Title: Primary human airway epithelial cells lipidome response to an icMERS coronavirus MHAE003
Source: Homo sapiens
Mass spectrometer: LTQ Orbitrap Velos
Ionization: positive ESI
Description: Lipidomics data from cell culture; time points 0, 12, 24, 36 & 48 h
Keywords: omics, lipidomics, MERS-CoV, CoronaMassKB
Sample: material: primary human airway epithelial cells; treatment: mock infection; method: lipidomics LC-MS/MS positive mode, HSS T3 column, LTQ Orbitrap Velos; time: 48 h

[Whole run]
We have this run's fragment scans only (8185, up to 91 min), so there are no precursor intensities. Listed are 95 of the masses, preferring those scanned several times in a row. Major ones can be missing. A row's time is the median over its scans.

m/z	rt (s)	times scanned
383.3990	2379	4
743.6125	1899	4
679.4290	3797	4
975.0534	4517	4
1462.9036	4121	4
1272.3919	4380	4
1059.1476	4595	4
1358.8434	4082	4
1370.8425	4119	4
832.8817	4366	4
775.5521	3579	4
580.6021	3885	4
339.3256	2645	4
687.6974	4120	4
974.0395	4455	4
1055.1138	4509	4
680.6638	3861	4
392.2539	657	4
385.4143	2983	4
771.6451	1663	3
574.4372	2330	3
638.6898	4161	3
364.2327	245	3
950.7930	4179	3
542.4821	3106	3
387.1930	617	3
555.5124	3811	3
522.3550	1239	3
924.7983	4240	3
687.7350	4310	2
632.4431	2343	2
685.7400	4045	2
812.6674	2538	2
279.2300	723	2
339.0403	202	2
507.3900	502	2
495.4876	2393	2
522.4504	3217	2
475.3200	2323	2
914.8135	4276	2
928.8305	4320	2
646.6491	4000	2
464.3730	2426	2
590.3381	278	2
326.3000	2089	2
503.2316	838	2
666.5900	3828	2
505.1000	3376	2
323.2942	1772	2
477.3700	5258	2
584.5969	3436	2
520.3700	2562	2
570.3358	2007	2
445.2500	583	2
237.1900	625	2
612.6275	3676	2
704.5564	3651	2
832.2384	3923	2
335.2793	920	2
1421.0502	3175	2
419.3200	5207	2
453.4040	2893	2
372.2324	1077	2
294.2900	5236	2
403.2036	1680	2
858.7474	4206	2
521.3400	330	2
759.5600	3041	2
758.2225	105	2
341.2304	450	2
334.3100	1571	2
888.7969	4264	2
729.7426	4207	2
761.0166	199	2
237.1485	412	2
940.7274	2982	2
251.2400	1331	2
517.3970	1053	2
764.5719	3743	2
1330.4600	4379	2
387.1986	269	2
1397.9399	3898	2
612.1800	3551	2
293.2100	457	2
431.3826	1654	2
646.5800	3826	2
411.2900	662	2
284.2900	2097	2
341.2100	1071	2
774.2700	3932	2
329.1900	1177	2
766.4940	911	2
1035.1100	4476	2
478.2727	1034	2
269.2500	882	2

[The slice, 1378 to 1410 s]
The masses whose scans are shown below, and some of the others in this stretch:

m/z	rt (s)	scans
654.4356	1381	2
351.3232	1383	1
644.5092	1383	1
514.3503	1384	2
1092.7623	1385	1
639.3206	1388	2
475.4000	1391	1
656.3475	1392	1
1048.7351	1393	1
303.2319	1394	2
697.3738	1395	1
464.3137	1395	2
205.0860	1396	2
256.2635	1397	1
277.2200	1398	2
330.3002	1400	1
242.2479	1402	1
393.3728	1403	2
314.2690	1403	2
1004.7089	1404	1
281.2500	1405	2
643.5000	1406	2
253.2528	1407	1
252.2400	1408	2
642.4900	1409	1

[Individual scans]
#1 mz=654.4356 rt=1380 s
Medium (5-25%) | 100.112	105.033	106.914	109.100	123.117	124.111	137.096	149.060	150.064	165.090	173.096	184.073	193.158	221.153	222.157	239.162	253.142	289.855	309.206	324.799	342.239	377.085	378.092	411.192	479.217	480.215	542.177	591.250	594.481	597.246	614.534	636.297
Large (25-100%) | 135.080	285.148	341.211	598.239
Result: Tentative composition C39H60NO7+.
Peaks: m/z 341.211 C22H29O3+; m/z 309.206 C18H29O4+; m/z 285.148 C18H21O3+; m/z 253.142 C14H21O4+; m/z 221.153 C14H21O2+; m/z 193.158 C13H21O+; m/z 173.096 C12H13O+; m/z 149.060 C9H9O2+; m/z 137.096 C9H13O+; m/z 135.080 C9H11O+; m/z 123.117 C9H15+; m/z 109.100 C8H13+; m/z 105.033 C7H5O+

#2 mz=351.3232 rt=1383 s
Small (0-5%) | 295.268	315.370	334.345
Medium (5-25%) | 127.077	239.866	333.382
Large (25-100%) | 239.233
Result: Tentative composition C19H39N6+. This scan alone may not settle the call. Some main peaks are unassigned, so the spectrum may be mixed.

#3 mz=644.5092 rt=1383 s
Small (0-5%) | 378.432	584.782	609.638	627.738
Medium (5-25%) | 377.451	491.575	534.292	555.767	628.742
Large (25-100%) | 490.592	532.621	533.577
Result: Likely inorganic or metal-containing ion. This scan alone may not settle the call.

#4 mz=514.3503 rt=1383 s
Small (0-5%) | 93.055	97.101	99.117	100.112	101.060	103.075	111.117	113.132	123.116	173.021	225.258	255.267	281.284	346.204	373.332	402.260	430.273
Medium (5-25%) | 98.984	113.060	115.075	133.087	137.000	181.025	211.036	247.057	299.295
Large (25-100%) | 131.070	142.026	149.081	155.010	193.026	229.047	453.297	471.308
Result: Tentative composition C24H53NO8P+.
Peaks: m/z 471.308 C22H48O8P+ (loss of C2H5N); m/z 453.297 C22H46O7P+ (loss of C2H7NO); m/z 299.295 C19H39O2+; m/z 247.057 C6H16O8P+; m/z 229.047 C6H14O7P+; m/z 211.036 C6H12O6P+; m/z 193.026 C6H10O5P+; m/z 181.025 C5H10O5P+; m/z 173.021 C3H10O6P+; m/z 155.010 C3H8O5P+; m/z 149.081 C6H13O4+; m/z 137.000 C3H6O4P+; m/z 133.087 C6H13O3+; m/z 131.070 C6H11O3+; m/z 115.075 C6H11O2+; m/z 113.060 C6H9O2+; m/z 111.117 C8H15+; m/z 98.984 H4O4P+; m/z 97.101 C7H13+; m/z 93.055 C3H9O3+

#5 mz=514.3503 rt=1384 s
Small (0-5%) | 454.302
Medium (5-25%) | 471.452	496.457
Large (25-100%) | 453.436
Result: Tentative composition C24H53NO8P+. This scan alone may not settle the call. Some main peaks are unassigned, so the spectrum may be mixed.

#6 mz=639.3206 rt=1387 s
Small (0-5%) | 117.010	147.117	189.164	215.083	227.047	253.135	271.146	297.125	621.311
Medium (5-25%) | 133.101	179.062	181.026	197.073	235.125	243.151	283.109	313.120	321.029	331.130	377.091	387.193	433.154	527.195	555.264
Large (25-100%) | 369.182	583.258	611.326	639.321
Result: Mass differences fit CO to 611.326, C4H8 to 583.258. By mass alone: 133.101 C10H13+.

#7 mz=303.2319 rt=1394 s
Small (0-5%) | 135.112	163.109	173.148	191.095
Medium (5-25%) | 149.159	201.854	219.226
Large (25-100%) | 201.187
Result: Composition C20H31O2+; not identified further. This scan alone may not settle the call. Some main peaks are unassigned, so the spectrum may be mixed.

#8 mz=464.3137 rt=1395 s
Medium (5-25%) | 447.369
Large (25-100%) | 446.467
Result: Composition C23H47NO6P+; not identified further. This scan alone may not settle the call. Some main peaks are unassigned, so the spectrum may be mixed.

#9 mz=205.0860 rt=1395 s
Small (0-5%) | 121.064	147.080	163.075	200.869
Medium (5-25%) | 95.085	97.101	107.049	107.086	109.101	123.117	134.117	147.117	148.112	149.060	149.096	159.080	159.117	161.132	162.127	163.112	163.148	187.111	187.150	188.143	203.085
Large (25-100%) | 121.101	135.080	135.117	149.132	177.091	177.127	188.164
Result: Composition C12H13O3+; not identified further.

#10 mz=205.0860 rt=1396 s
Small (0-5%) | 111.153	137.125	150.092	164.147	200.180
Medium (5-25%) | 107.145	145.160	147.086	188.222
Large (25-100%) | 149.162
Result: Composition C12H13O3+; not identified further. This scan alone may not settle the call. Some main peaks are unassigned, so the spectrum may be mixed.

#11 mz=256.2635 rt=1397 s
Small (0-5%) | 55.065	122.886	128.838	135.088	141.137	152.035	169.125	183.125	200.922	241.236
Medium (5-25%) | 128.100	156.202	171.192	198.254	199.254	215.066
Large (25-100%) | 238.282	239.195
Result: Tentative composition C16H34NO+. This scan alone may not settle the call. Some main peaks are unassigned, so the spectrum may be mixed.

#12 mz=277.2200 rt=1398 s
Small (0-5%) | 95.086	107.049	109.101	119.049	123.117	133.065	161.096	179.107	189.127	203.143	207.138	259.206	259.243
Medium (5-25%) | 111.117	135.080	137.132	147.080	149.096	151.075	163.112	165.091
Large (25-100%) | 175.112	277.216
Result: Unknown.

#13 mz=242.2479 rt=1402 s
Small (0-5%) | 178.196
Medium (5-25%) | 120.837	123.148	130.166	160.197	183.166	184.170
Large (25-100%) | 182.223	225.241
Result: Tentative composition C15H32NO+. This scan alone may not settle the call. Some main peaks are unassigned, so the spectrum may be mixed.

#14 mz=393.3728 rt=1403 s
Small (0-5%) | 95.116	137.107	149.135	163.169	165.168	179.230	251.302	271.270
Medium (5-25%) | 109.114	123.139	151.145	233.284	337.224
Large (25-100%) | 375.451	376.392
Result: Tentative composition C26H49O2+. This scan alone may not settle the call. Some main peaks are unassigned, so the spectrum may be mixed.

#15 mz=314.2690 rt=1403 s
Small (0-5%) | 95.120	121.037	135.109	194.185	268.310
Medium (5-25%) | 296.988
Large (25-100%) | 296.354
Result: Composition C18H36NO3+; not identified further. This scan alone may not settle the call. Some main peaks are unassigned, so the spectrum may be mixed.

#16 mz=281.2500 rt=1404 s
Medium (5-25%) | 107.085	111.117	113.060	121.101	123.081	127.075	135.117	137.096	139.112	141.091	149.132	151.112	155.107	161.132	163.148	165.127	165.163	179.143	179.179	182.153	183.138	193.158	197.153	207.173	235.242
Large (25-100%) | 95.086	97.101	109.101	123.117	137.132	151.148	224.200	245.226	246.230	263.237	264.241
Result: Unknown.

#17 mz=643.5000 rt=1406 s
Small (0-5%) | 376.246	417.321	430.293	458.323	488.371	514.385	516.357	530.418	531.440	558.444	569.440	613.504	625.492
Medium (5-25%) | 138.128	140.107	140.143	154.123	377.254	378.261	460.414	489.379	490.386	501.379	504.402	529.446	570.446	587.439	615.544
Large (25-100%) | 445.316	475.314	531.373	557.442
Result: Likely inorganic or metal-containing ion. This scan alone may not settle the call.

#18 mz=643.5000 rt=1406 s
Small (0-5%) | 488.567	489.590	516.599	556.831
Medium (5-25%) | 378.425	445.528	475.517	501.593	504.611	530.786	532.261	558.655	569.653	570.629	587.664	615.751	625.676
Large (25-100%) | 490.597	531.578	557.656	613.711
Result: Likely inorganic or metal-containing ion. This scan alone may not settle the call.

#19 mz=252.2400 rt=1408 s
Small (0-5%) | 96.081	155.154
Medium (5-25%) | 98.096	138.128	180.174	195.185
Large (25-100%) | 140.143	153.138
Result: Not annotated.

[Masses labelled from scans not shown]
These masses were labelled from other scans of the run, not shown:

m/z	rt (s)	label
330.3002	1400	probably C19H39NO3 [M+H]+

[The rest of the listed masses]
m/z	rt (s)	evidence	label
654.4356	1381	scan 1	tentatively C39H60NO7+
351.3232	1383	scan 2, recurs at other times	tentatively C19H39N6+ (the spectrum may be mixed) (perhaps background, or a peak's tail)
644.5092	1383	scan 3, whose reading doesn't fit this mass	unknown
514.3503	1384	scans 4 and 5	tentatively C24H53NO8P+
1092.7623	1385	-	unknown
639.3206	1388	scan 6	unknown
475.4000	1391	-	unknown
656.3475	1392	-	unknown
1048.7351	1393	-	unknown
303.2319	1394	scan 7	probably C20H31O2+ (the spectrum may be mixed)
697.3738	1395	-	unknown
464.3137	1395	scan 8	probably C23H47NO6P+ (the spectrum may be mixed)
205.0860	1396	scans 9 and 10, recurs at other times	probably C12H13O3+ (perhaps background, or a peak's tail)
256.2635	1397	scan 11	tentatively C16H34NO+ (the spectrum may be mixed)
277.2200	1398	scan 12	unknown
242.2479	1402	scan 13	tentatively C15H32NO+ (the spectrum may be mixed)
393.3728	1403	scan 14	tentatively C26H49O2+ (the spectrum may be mixed)
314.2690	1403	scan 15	probably C18H36NO3+ (the spectrum may be mixed)
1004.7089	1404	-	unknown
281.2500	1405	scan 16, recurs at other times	unknown (perhaps background, or a peak's tail)
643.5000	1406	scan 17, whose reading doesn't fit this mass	unknown
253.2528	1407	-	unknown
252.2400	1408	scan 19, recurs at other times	unknown (perhaps background, or a peak's tail)
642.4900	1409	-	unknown